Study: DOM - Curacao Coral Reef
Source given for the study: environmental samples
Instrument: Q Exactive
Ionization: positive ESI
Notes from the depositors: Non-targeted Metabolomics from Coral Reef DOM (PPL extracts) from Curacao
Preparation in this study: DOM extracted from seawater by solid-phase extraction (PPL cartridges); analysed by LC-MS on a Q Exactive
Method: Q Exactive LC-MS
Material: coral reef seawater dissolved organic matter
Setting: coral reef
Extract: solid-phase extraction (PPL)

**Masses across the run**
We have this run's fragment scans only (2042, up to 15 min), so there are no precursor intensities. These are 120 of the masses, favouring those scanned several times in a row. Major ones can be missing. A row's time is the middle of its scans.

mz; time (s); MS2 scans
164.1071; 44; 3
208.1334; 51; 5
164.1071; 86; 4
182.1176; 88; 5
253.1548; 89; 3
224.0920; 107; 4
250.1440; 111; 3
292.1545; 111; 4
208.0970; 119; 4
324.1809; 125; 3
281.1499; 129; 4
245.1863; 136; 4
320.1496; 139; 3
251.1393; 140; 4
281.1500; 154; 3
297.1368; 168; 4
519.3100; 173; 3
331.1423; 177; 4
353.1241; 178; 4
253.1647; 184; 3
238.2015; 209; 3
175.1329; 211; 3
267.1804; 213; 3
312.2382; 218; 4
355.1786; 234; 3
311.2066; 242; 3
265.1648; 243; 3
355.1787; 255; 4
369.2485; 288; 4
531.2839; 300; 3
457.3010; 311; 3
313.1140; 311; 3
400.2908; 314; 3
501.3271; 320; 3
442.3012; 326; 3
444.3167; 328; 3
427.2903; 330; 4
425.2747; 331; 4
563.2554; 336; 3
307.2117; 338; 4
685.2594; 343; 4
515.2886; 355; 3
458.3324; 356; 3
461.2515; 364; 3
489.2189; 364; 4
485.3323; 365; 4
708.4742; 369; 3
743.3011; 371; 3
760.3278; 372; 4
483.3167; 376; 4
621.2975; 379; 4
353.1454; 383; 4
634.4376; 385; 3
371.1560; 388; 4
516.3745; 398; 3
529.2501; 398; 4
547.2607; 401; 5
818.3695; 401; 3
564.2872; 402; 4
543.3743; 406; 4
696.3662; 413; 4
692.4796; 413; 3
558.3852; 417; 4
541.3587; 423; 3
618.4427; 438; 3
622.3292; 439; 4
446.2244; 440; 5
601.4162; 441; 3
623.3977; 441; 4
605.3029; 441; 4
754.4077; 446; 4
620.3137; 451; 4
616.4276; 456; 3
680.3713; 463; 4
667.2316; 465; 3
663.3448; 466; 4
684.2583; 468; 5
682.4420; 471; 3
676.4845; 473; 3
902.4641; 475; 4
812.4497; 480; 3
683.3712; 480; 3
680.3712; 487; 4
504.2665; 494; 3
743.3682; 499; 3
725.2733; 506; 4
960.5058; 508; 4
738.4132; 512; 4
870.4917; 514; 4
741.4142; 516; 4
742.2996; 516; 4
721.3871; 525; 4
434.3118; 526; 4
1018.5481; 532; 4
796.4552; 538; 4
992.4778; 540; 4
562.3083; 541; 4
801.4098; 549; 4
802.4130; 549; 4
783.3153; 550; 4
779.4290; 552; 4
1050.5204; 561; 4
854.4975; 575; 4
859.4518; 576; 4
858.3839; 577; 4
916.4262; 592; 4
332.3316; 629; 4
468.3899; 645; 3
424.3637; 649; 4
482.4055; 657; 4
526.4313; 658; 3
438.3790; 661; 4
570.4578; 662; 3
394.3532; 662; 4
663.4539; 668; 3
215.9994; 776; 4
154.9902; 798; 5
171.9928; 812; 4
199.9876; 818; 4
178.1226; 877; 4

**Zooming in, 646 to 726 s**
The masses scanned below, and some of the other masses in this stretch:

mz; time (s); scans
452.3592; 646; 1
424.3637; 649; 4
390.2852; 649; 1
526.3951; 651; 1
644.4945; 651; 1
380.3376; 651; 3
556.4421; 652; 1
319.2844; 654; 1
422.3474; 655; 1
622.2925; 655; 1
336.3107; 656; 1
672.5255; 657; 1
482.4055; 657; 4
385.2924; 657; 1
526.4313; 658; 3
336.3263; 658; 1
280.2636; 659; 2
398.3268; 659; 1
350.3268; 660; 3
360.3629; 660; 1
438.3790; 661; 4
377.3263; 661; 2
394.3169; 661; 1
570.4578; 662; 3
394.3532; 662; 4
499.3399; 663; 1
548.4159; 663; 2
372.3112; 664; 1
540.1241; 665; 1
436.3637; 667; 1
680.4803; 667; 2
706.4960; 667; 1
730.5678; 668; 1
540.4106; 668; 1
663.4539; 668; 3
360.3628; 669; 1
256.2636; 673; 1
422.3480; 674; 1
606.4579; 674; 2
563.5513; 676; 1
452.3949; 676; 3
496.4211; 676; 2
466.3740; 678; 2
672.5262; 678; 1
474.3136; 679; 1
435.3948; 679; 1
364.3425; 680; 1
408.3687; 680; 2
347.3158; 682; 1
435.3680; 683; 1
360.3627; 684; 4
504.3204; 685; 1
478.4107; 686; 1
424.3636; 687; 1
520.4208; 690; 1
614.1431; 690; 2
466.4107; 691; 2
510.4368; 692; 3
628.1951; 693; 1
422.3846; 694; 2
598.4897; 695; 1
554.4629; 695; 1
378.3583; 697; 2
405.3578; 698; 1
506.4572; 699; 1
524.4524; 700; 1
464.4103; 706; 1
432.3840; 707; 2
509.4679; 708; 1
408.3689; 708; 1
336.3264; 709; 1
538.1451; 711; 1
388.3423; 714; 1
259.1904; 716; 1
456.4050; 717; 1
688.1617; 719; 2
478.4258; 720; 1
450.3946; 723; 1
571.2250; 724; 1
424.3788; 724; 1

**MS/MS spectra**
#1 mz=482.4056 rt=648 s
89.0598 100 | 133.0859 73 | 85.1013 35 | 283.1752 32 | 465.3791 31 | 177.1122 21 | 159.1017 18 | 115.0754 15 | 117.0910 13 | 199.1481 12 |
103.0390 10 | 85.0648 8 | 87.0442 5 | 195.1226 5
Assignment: Ion C25H56NO7+, likely [M+NH4]+ of C25H52O7; structure open. (p = 0.94). Likely class: Organooxygen compounds.
Fragment ions:
  465.3791 C25H53O7+ (NH3 lost)
  283.1752 C12H27O7+
  199.1481 C15H19+
  195.1226 C8H19O5+
  159.1017 C8H15O3+
  117.0910 C6H13O2+
  115.0754 C6H11O2+
  103.0390 C4H7O3+
  87.0442 C4H7O2+
  85.1013 C6H13+
  85.0648 C5H9O+

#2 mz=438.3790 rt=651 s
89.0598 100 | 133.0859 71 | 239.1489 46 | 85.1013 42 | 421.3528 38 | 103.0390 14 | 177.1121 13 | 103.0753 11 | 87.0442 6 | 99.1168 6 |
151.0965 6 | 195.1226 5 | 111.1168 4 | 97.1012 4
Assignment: Ion C23H52NO6+, likely [M+NH4]+ of C23H48O6; structure open. (p = 0.98). Likely class: Organooxygen compounds.
Fragment ions:
  421.3528 C23H49O6+ (NH3 lost)
  239.1489 C10H23O6+
  195.1226 C8H19O5+
  151.0965 C6H15O4+
  111.1168 C8H15+
  103.0753 C5H11O2+
  103.0390 C4H7O3+
  99.1168 C7H15+
  87.0442 C4H7O2+
  85.1013 C6H13+

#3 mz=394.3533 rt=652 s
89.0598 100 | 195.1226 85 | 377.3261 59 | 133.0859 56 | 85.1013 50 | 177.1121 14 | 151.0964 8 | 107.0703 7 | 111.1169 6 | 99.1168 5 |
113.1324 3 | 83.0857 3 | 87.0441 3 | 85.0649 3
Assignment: Ion C21H48NO5+, likely [M+NH4]+ of C21H44O5; structure open. (p = 0.99). Likely class: Organooxygen compounds.
Candidates for C21H44O5 [M+NH4]+, with the chance of each:
  2-[2-[2-(2-tridecoxyethoxy)ethoxy]ethoxy]ethanol, CCCCCCCCCCCCCOCCOCCOCCOCCO (0.39)
  2-[2-[2-[2-(11-methyldodecoxy)ethoxy]ethoxy]ethoxy]ethanol, CC(C)CCCCCCCCCCOCCOCCOCCOCCO (0.11)
  CCCCCCCCCC(C)CCOCCOCCOCCOCCO (in silico) (0.03)
  something else (0.47)
Fragment ions:
  377.3261 C21H45O5+ (NH3 lost)
  195.1226 C8H19O5+
  151.0964 C6H15O4+
  111.1169 C8H15+
  107.0703 C4H11O3+
  99.1168 C7H15+
  85.1013 C6H13+

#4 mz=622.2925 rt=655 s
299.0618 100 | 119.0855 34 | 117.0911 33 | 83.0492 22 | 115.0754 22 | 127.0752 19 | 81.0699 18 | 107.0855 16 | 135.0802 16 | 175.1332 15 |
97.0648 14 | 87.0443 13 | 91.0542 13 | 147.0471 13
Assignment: Small ions: 135.0802 C9H11O+, 127.0752 C7H11O2+, 119.0855 C9H11+, 117.0911 C6H13O2+, 115.0754 C6H11O2+, 107.0855 C8H11+, 97.0648 C6H9O+, 91.0542 C7H7+, 87.0443 C4H7O2+, 83.0492 C5H7O+, 81.0699 C6H9+.

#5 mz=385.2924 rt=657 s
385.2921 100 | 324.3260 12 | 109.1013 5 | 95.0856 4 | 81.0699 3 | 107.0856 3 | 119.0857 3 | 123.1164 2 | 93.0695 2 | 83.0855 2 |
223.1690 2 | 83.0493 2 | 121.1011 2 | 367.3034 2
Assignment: Ion formula C20H42NaO5+; adduct and structure open. (p = 0.93). Likely class: Organooxygen compounds. This ion alone may not settle the call.
Fragment ions:
  385.2921 C20H42NaO5+ precursor
  123.1164 C9H15+
  121.1011 C9H13+
  119.0857 C9H11+
  109.1013 C8H13+
  107.0856 C8H11+
  95.0856 C7H11+
  93.0695 C7H9+
  83.0855 C6H11+
  83.0493 C5H7O+
  81.0699 C6H9+

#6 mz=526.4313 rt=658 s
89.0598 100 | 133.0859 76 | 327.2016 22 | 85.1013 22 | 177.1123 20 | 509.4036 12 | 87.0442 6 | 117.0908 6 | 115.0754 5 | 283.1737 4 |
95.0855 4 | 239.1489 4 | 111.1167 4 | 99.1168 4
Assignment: Ion C27H60NO8+, likely [M+NH4]+ of C27H56O8; structure open. (p = 0.95). Likely class: Organooxygen compounds.
Candidates for C27H56O8 [M+NH4]+, with the chance of each:
  CCCCCCCCCCCCCOCCOCCOCCOCCOCCOCCOCCO (0.19)
  CCCCCCCCCCCC(C)OCCOCCOCCOCCOCCOCCOCCO (in silico) (0.10)
  something else (0.71)
Fragment ions:
  509.4036 C27H57O8+ (NH3 lost)
  327.2016 C14H31O8+
  117.0908 C6H13O2+
  115.0754 C6H11O2+
  95.0855 C7H11+
  87.0442 C4H7O2+
  85.1013 C6H13+

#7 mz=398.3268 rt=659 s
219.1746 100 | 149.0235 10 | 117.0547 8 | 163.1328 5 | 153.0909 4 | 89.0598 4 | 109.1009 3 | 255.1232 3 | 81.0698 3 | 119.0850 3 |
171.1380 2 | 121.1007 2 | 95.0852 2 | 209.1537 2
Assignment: Tentative composition C23H44NO4+. The call may need more than this one scan. Much of the strong signal is not assigned to this ion.

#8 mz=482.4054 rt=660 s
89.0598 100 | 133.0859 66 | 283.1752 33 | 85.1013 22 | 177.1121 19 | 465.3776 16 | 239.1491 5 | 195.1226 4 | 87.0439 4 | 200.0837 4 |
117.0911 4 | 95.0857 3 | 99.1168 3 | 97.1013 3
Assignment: Ion C25H56NO7+, likely [M+NH4]+ of C25H52O7; structure open. (p = 0.97). Likely class: Organooxygen compounds.
Fragment ions:
  465.3776 C25H53O7+ (NH3 lost)
  283.1752 C12H27O7+
  239.1491 C10H23O6+
  85.1013 C6H13+

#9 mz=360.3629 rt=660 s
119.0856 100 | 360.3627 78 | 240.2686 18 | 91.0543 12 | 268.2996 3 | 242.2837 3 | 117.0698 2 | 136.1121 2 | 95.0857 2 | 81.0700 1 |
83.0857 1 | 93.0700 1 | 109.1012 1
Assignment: Ion formula C25H46N+; adduct and structure open. (p = 1.00). Likely class: Benzene and substituted derivatives.
Fragment ions:
  360.3627 C25H46N+ precursor
  240.2686 C16H34N+
  119.0856 C9H11+
  91.0543 C7H7+

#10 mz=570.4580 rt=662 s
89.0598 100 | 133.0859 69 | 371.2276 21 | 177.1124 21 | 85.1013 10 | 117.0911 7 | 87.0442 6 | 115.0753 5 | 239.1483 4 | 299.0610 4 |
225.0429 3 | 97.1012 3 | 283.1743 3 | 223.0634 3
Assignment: Ion C29H64NO9+, likely [M+NH4]+ of C29H60O9; structure open. (p = 0.93). Likely class: Organooxygen compounds.
Candidates for C29H60O9 [M+NH4]+, with the chance of each:
  CCCCCCCCCCCC(C)OCCOCCOCCOCCOCCOCCOCCOCCO (0.26)
  CCCCCCCCCCCCCOCCOCCOCCOCCOCCOCCOCCOCCO (0.14)
  CCCCCCCCCCC(CC)OCCOCCOCCOCCOCCOCCOCCOCCO (in silico) (0.04)
  CCCCCCC(CCCCCC)OCCOCCOCCOCCOCCOCCOCCOCCO (in silico) (0.03)
  something else (0.53)
Fragment ions:
  371.2276 C16H35O9+
  177.1124 C8H17O4+
  133.0859 C6H13O3+
  117.0911 C6H13O2+
  115.0753 C6H11O2+
  89.0598 C4H9O2+
  87.0442 C4H7O2+
  85.1013 C6H13+

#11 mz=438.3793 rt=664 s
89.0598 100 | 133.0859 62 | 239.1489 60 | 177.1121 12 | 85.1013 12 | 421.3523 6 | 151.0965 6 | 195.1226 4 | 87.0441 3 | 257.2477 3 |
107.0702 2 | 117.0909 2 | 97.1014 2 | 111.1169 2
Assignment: Ion C23H52NO6+, likely [M+NH4]+ of C23H48O6; structure open. (p = 0.98). Likely class: Organooxygen compounds.
Fragment ions:
  421.3523 C23H49O6+ (NH3 lost)
  239.1489 C10H23O6+
  195.1226 C8H19O5+
  151.0965 C6H15O4+
  85.1013 C6H13+

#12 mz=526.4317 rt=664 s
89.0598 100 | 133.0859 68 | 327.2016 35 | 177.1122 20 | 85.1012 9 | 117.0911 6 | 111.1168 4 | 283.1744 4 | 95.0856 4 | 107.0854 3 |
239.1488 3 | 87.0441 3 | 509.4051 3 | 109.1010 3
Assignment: Ion C27H60NO8+, likely [M+NH4]+ of C27H56O8; structure open. (p = 0.97). Likely class: Organooxygen compounds.
Candidates for C27H56O8 [M+NH4]+, with the chance of each:
  CCCCCCCCCCCCCOCCOCCOCCOCCOCCOCCOCCO (0.19)
  CCCCCCCCCCCC(C)OCCOCCOCCOCCOCCOCCOCCO (in silico) (0.10)
  something else (0.71)
Fragment ions:
  327.2016 C14H31O8+
  117.0911 C6H13O2+
  111.1168 C8H15+
  85.1012 C6H13+

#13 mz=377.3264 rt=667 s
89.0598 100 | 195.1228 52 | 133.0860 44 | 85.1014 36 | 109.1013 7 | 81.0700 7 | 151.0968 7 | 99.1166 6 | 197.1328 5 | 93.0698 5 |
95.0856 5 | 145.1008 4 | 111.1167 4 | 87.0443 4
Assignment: This mass peaks at the same time as that of scan 3, and the two masses fit one molecule, C21H44O5, as [M+NH4]+ there and [M+H]+ here. The ion is then C21H45O5+.
Candidates for C21H44O5 [M+H]+, with the chance of each:
  2-[2-[2-(2-tridecoxyethoxy)ethoxy]ethoxy]ethanol, CCCCCCCCCCCCCOCCOCCOCCOCCO (0.43)
  2-[2-[2-[2-(11-methyldodecoxy)ethoxy]ethoxy]ethoxy]ethanol, CC(C)CCCCCCCCCCOCCOCCOCCOCCO (0.05)
  something else (0.52)
Fragment ions:
  195.1228 C8H19O5+
  151.0968 C6H15O4+
  145.1008 C11H13+
  111.1167 C8H15+
  109.1013 C8H13+
  99.1166 C7H15+
  95.0856 C7H11+
  93.0698 C7H9+
  87.0443 C4H7O2+
  85.1014 C6H13+
  81.0700 C6H9+

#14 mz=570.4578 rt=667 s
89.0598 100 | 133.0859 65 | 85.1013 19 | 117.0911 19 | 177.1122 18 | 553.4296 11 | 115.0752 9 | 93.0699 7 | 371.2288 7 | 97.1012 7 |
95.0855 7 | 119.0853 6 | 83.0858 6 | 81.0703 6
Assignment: Ion C29H64NO9+, likely [M+NH4]+ of C29H60O9; structure open. (p = 0.95). Likely class: Organooxygen compounds.
Fragment ions:
  553.4296 C29H61O9+ (NH3 lost)
  177.1122 C8H17O4+
  133.0859 C6H13O3+
  119.0853 C9H11+
  117.0911 C6H13O2+
  115.0752 C6H11O2+
  97.1012 C7H13+
  95.0855 C7H11+
  93.0699 C7H9+
  89.0598 C4H9O2+
  85.1013 C6H13+
  83.0858 C6H11+
  81.0703 C6H9+

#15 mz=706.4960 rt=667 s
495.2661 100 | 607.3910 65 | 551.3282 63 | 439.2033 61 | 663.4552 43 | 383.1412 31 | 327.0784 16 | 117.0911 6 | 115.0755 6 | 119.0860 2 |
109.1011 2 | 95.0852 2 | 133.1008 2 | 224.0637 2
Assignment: Small ions: 117.0911 C6H13O2+, 115.0755 C6H11O2+.

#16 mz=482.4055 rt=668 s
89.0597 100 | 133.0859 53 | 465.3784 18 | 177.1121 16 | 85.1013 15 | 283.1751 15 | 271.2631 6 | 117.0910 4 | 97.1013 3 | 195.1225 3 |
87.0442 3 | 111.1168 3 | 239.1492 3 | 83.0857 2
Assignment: Ion C25H56NO7+, likely [M+NH4]+ of C25H52O7; structure open. (p = 0.99). Likely class: Organooxygen compounds.
Fragment ions:
  465.3784 C25H53O7+ (NH3 lost)
  283.1751 C12H27O7+
  85.1013 C6H13+

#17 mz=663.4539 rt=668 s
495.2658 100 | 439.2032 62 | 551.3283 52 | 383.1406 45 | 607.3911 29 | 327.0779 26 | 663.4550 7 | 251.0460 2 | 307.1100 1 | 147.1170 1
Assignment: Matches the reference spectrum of Tris(2,4-di-tert-butylphenyl)phosphate. Formula C42H63O4P, ion [M+H]+, structure CC(C)(C)c1ccc(OP(=O)(Oc2ccc(C(C)(C)C)cc2C(C)(C)C)Oc2ccc(C(C)(C)C)cc2C(C)(C)C)c(C(C)(C)C)c1. (Organic acids and derivatives > Organic phosphoric acids and derivatives).
Fragment ions:
  663.4550 C42H64O4P+ precursor
  607.3911 C38H56O4P+ (C4H8 lost)
  551.3283 C34H48O4P+
  495.2658 C30H40O4P+
  439.2032 C26H32O4P+
  383.1406 C22H24O4P+

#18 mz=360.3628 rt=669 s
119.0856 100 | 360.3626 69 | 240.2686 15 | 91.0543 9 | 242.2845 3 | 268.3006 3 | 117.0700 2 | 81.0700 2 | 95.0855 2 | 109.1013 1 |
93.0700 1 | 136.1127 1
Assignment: Ion formula C25H46N+; adduct and structure open. (p = 1.00). Likely class: Benzene and substituted derivatives.
Fragment ions:
  360.3626 C25H46N+ precursor
  240.2686 C16H34N+
  119.0856 C9H11+
  91.0543 C7H7+

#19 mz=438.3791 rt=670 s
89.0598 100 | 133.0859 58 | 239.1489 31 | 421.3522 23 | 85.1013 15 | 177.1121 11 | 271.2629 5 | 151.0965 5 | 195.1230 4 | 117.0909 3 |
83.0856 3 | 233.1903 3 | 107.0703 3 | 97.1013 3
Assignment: Ion C23H52NO6+, likely [M+NH4]+ of C23H48O6; structure open. (p = 0.99). Likely class: Organooxygen compounds.
Fragment ions:
  421.3522 C23H49O6+ (NH3 lost)
  239.1489 C10H23O6+
  195.1230 C8H19O5+
  151.0965 C6H15O4+
  85.1013 C6H13+

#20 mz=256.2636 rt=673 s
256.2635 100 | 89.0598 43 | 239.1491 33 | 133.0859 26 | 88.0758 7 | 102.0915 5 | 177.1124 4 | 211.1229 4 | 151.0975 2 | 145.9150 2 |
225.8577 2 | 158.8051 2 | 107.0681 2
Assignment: Ion formula C16H34NO+; adduct and structure open. A better scan would help confirm this.

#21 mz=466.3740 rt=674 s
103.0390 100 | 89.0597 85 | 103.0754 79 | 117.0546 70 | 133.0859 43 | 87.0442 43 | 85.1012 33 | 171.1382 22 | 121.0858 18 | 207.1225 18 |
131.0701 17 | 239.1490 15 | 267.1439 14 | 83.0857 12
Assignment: Tentative composition C24H52NO7+. (p = 0.52).
Candidates for C24H48O7 [M+NH4]+, with the chance of each:
  CCCCCCCCCCCCCCOCCOCCOCCOCCOCC(=O)O (0.31)
  something else (0.69)
Fragment ions:
  267.1439 C11H23O7+
  239.1490 C10H23O6+
  207.1225 C9H19O5+
  171.1382 C10H19O2+
  131.0701 C6H11O3+
  121.0858 C5H13O3+
  117.0546 C5H9O3+
  103.0754 C5H11O2+
  103.0390 C4H7O3+
  87.0442 C4H7O2+
  85.1012 C6H13+
  83.0857 C6H11+

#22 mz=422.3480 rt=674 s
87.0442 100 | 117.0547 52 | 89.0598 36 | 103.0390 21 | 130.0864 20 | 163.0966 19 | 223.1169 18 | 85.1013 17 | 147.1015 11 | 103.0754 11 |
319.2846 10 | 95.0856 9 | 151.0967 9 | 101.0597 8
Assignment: Ion formula C22H48NO6+; adduct and structure open. (p = 0.94).
Fragment ions:
  319.2846 C18H39O4+
  223.1169 C9H19O6+
  163.0966 C7H15O4+
  151.0967 C6H15O4+
  147.1015 C7H15O3+
  117.0547 C5H9O3+
  103.0754 C5H11O2+
  103.0390 C4H7O3+
  101.0597 C5H9O2+
  95.0856 C7H11+
  87.0442 C4H7O2+
  85.1013 C6H13+

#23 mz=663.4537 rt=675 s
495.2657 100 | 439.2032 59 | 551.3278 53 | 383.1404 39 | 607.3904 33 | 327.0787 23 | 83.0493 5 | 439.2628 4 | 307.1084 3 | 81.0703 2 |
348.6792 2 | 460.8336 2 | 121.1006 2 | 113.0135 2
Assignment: Level 3: C42H63O4P | [M+H]+ | Tris(2,4-di-tert-butylphenyl)phosphate or isomer | C(C)(C)(C)c1cc(C(C)(C)C)ccc1OP(=O)(Oc1ccc(C(C)(C)C)cc1C(C)(C)C)Oc1ccc(C(C)(C)C)cc1C(C)(C)C. Compound class: Organic phosphoric acids and derivatives.
Fragment ions:
  607.3904 C38H56O4P+ (C4H8 lost)
  551.3278 C34H48O4P+
  495.2657 C30H40O4P+
  439.2032 C26H32O4P+
  383.1404 C22H24O4P+

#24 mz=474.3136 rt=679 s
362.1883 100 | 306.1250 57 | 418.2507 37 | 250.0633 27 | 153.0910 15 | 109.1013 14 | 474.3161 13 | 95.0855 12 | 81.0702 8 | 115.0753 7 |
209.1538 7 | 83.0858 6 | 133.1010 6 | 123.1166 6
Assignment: Tentative composition C28H45NO3P+. (p = 0.72). Likely class: Benzene and substituted derivatives.
Candidates for C28H44NO3P [M+H]+, with the chance of each:
  CC(C)(C)c1ccc(OP(N)(=O)Oc2ccc(C(C)(C)C)cc2C(C)(C)C)c(C(C)(C)C)c1 (in silico) (0.18)
  something else (0.82)
Fragment ions:
  474.3161 C28H45NO3P+ precursor
  418.2507 C24H37NO3P+ (C4H8 lost)
  362.1883 C20H29NO3P+
  306.1250 C16H21NO3P+
  250.0633 C12H13NO3P+
  133.1010 C10H13+
  123.1166 C9H15+
  109.1013 C8H13+
  95.0855 C7H11+
  83.0858 C6H11+
  81.0702 C6H9+

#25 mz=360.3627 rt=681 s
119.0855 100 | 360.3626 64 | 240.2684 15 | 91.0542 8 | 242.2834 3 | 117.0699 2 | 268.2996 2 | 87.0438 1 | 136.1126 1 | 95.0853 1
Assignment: Ion formula C25H46N+; adduct and structure open. (p = 1.00). Likely class: Benzene and substituted derivatives.
Fragment ions:
  360.3626 C25H46N+ precursor
  240.2684 C16H34N+
  119.0855 C9H11+
  91.0542 C7H7+

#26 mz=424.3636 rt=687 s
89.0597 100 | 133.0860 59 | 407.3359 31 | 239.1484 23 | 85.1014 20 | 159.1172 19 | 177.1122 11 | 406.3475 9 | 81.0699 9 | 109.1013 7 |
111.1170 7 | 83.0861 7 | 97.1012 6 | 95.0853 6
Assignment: Likely Laureth-5, CCCCCCCCCCCCOCCOCCOCCOCCOCCO or a close isomer (C22H46O6, [M+NH4]+). (p = 0.78). Likely class: Organooxygen compounds.
Fragment ions:
  407.3359 C22H47O6+ (NH3 lost)
  239.1484 C10H23O6+
  159.1172 C12H15+
  111.1170 C8H15+
  109.1013 C8H13+
  97.1012 C7H13+
  95.0853 C7H11+
  85.1014 C6H13+
  83.0861 C6H11+
  81.0699 C6H9+

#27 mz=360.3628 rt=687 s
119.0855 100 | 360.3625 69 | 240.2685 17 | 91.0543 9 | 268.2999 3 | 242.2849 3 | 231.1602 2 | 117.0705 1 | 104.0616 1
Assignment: Ion formula C25H46N+; adduct and structure open. (p = 1.00). Likely class: Benzene and substituted derivatives.
Fragment ions:
  360.3625 C25H46N+ precursor
  240.2685 C16H34N+
  119.0855 C9H11+
  91.0543 C7H7+

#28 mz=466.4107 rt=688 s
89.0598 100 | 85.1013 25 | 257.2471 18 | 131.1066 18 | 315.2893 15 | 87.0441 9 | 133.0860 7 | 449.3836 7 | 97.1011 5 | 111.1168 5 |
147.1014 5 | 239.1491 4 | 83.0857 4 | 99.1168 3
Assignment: Ion C25H56NO6+, likely [M+NH4]+ of C25H52O6; structure open. (p = 0.96). Likely class: Organooxygen compounds.
Candidates for C25H52O6 [M+NH4]+, with the chance of each:
  CCCCCCCCCCCCOCCOCCOCC(C)OCC(C)OCC(C)O (in silico) (0.11)
  CCCCCCCCCCCCOCC(C)OCC(C)OCC(C)OCCOCCO (0.06)
  something else (0.83)
Fragment ions:
  449.3836 C25H53O6+ (NH3 lost)
  239.1491 C10H23O6+
  147.1014 C7H15O3+
  131.1066 C7H15O2+
  111.1168 C8H15+
  97.1011 C7H13+
  87.0441 C4H7O2+
  85.1013 C6H13+

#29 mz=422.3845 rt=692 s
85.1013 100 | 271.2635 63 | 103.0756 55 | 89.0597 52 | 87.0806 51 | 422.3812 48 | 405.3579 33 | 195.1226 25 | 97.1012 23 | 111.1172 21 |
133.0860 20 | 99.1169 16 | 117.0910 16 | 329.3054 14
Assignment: Ion C23H52NO5+, likely [M+NH4]+ of C23H48O5; structure open. (p = 0.94). Likely class: Organooxygen compounds.
Candidates for C23H48O5 [M+NH4]+, with the chance of each:
  CCCCCCCCCCCCOCCOCC(C)OCC(C)OCC(C)O (in silico) (0.17)
  something else (0.83)
Fragment ions:
  422.3812 C23H52NO5+ precursor
  405.3579 C23H49O5+ (NH3 lost)
  329.3054 C20H41O3+
  195.1226 C8H19O5+
  117.0910 C6H13O2+
  111.1172 C8H15+
  103.0756 C5H11O2+
  99.1169 C7H15+
  97.1012 C7H13+
  87.0806 C5H11O+
  85.1013 C6H13+

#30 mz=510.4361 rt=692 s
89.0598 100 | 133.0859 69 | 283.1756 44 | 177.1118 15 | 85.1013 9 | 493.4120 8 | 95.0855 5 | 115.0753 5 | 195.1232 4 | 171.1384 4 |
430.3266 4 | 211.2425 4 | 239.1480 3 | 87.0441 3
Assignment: Ion C27H60NO7+, likely [M+NH4]+ of C27H56O7; structure open. (p = 0.96). Likely class: Organooxygen compounds.
Candidates for C27H56O7 [M+NH4]+, with the chance of each:
  CCCCCCCCCCCCCCCOCCOCCOCCOCCOCCOCCO (0.50)
  something else (0.50)
Fragment ions:
  283.1756 C12H27O7+
  195.1232 C8H19O5+
  171.1384 C10H19O2+
  115.0753 C6H11O2+
  95.0855 C7H11+
  85.1013 C6H13+

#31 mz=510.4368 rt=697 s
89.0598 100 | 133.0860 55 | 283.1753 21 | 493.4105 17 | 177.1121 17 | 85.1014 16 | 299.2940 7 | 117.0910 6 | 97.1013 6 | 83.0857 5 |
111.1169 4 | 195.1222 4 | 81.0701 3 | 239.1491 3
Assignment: Ion C27H60NO7+, likely [M+NH4]+ of C27H56O7; structure open. (p = 0.97). Likely class: Organooxygen compounds.
Candidates for C27H56O7 [M+NH4]+, with the chance of each:
  CCCCCCCCCCCCCCCOCCOCCOCCOCCOCCOCCO (0.50)
  something else (0.50)
Fragment ions:
  493.4105 C27H57O7+ (NH3 lost)
  283.1753 C12H27O7+
  117.0910 C6H13O2+
  111.1169 C8H15+
  97.1013 C7H13+
  85.1014 C6H13+
  83.0857 C6H11+

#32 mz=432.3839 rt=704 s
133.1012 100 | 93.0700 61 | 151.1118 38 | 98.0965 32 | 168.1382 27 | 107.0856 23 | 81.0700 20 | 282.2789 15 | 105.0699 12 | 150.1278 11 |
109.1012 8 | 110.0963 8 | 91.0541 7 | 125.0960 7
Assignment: Ion C28H50NO2+, likely [M+H]+ of C28H49NO2; structure open. (p = 0.77).
Fragment ions:
  282.2789 C18H36NO+
  168.1382 C10H18NO+
  151.1118 C10H15O+
  150.1278 C10H16N+
  133.1012 C10H13+
  125.0960 C8H13O+
  110.0963 C7H12N+
  109.1012 C8H13+
  107.0856 C8H11+
  105.0699 C8H9+
  98.0965 C6H12N+
  93.0700 C7H9+
  91.0541 C7H7+
  81.0700 C6H9+

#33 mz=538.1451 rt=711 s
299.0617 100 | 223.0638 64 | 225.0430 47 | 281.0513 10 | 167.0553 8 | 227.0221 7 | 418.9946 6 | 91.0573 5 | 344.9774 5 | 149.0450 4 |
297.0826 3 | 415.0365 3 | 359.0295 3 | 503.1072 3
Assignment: Likely siloxane background ion. (p = 0.95)

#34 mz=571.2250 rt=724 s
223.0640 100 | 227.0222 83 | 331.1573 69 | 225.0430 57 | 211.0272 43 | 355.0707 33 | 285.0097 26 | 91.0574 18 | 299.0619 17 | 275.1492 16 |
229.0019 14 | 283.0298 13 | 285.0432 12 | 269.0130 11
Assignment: Likely siloxane background ion. (p = 0.95)

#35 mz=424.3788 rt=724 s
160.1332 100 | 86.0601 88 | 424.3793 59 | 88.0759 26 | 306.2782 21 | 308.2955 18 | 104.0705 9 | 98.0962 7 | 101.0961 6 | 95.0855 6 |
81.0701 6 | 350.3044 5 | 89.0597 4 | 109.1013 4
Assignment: Ion C26H50NO3+, likely [M+H]+ of C26H49NO3; structure open. (p = 0.73).
Fragment ions:
  424.3793 C26H50NO3+ precursor
  350.3044 C22H40NO2+ (C4H10O lost)
  308.2955 C20H38NO+
  306.2782 C20H36NO+
  160.1332 C8H18NO2+
  109.1013 C8H13+
  104.0705 C4H10NO2+
  101.0961 C6H13O+
  98.0962 C6H12N+
  95.0855 C7H11+
  88.0759 C4H10NO+
  86.0601 C4H8NO+
  81.0701 C6H9+

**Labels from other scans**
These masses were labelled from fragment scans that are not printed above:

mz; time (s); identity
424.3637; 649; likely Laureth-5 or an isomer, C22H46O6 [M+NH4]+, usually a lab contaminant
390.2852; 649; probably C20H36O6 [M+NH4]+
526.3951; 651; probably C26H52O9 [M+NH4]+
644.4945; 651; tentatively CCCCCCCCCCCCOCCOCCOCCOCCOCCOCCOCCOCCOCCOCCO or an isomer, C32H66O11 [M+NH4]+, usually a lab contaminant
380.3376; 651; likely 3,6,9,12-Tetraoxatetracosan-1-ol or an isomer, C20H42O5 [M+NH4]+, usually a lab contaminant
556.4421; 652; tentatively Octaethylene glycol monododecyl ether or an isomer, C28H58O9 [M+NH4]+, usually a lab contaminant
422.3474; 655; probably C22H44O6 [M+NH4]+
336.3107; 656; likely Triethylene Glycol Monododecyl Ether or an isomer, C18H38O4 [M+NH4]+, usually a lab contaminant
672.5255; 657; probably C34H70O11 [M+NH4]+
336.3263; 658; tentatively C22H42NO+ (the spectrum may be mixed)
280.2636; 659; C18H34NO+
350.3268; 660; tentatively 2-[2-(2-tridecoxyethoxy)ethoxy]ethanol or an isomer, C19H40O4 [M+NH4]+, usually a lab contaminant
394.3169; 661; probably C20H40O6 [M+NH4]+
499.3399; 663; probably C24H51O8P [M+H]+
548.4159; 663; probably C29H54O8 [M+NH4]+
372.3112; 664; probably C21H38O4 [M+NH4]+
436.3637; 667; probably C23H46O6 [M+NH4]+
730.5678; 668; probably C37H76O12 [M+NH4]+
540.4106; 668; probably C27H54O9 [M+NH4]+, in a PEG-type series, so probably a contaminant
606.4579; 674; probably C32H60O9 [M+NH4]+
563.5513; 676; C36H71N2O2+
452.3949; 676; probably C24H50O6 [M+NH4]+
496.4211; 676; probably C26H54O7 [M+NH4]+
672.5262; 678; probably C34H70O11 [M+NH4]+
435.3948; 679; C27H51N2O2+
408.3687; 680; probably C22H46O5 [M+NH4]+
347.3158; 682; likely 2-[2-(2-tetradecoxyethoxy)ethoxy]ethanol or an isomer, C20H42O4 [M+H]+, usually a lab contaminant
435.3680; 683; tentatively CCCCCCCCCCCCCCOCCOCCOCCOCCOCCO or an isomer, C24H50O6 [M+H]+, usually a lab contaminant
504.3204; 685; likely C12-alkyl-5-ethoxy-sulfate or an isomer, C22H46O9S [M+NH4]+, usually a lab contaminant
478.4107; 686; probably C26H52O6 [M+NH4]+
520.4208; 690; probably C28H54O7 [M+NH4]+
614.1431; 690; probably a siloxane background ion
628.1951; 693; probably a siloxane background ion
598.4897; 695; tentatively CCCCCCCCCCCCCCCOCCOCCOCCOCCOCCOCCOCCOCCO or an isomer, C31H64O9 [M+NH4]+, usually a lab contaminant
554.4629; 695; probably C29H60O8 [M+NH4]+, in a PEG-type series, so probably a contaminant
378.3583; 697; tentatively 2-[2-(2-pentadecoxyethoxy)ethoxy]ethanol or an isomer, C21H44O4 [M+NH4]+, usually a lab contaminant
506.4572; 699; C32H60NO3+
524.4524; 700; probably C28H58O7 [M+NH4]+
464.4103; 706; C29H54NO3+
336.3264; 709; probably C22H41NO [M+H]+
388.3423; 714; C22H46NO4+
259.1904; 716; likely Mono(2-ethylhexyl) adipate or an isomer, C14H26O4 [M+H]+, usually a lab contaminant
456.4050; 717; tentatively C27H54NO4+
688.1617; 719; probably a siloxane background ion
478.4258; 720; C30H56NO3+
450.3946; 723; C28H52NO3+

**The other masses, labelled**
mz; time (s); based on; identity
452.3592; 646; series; likely a PEG-type polymer or detergent, one of a series 44.026 Da apart in neutral mass
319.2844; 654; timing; probably [M+H]+ of the molecule that gives 336.3107 (likely Triethylene Glycol Monododecyl Ether or an isomer), usually a lab contaminant
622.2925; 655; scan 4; no label
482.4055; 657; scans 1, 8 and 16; probably C25H52O7 [M+NH4]+, in a PEG-type series, so probably a contaminant
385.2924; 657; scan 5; probably C20H42NaO5+
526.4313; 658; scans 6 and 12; probably C27H56O8 [M+NH4]+, in a PEG-type series, so probably a contaminant
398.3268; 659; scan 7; tentatively C23H44NO4+ (the spectrum may be mixed)
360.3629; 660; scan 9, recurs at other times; C25H46N+ (perhaps background, or a peak's tail)
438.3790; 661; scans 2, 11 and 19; probably C23H48O6 [M+NH4]+, in a PEG-type series, so probably a contaminant
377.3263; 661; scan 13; probably C21H44O5 [M+H]+
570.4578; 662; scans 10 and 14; probably C29H60O9 [M+NH4]+, in a PEG-type series, so probably a contaminant
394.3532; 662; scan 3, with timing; probably [M+NH4]+ of the molecule that gives 377.3263 (C21H44O5)
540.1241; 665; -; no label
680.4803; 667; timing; probably [M+NH4]+ of the molecule that gives 663.4539 (putatively Tris(2,4-di-tert-butylphenyl)phosphate), usually a lab contaminant
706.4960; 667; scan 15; no label
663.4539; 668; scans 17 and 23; putatively Tris(2,4-di-tert-butylphenyl)phosphate, C42H63O4P [M+H]+, usually a lab contaminant
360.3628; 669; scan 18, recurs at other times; C25H46N+ (perhaps background, or a peak's tail)
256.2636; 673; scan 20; probably C16H34NO+
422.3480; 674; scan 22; C22H48NO6+
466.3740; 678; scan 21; tentatively C24H52NO7+
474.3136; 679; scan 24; tentatively C28H45NO3P+
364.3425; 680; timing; probably [M+NH4]+ of the molecule that gives 347.3158 (likely 2-[2-(2-tetradecoxyethoxy)ethoxy]ethanol or an isomer), usually a lab contaminant
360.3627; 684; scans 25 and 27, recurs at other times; C25H46N+ (perhaps background, or a peak's tail)
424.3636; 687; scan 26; likely Laureth-5 or an isomer, C22H46O6 [M+NH4]+, usually a lab contaminant
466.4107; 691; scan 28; probably C25H52O6 [M+NH4]+, in a PEG-type series, so probably a contaminant
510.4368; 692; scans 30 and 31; probably C27H56O7 [M+NH4]+, in a PEG-type series, so probably a contaminant
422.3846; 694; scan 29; probably C23H48O5 [M+NH4]+, in a PEG-type series, so probably a contaminant
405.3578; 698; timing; probably [M+H]+ of the molecule that gives 422.3846 (C23H48O5), in a PEG-type series, so probably a contaminant
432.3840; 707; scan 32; probably C28H49NO2 [M+H]+
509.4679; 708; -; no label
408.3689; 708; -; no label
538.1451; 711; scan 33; probably a siloxane background ion
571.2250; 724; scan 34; probably a siloxane background ion
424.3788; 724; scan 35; probably C26H49NO3 [M+H]+

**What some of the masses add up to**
- At 656 s, 2 masses probably come from one molecule, likely Triethylene Glycol Monododecyl Ether or an isomer (C18H38O4), usually a lab contaminant: 336.3107 [M+NH4]+ and 319.2844 [M+H]+.
- At 661 s, 2 masses probably come from one molecule, C21H44O5: 377.3263 [M+H]+ and 394.3532 [M+NH4]+.
- At 668 s, 2 masses probably come from one molecule, putatively Tris(2,4-di-tert-butylphenyl)phosphate (C42H63O4P), usually a lab contaminant: 663.4539 [M+H]+ and 680.4803 [M+NH4]+.
- At 682 s, 2 masses probably come from one molecule, likely 2-[2-(2-tetradecoxyethoxy)ethoxy]ethanol or an isomer (C20H42O4), usually a lab contaminant: 347.3158 [M+H]+ and 364.3425 [M+NH4]+.
- At 694 s, 2 masses probably come from one molecule, C23H48O5, in a PEG-type series, so probably a contaminant: 422.3846 [M+NH4]+ and 405.3578 [M+H]+.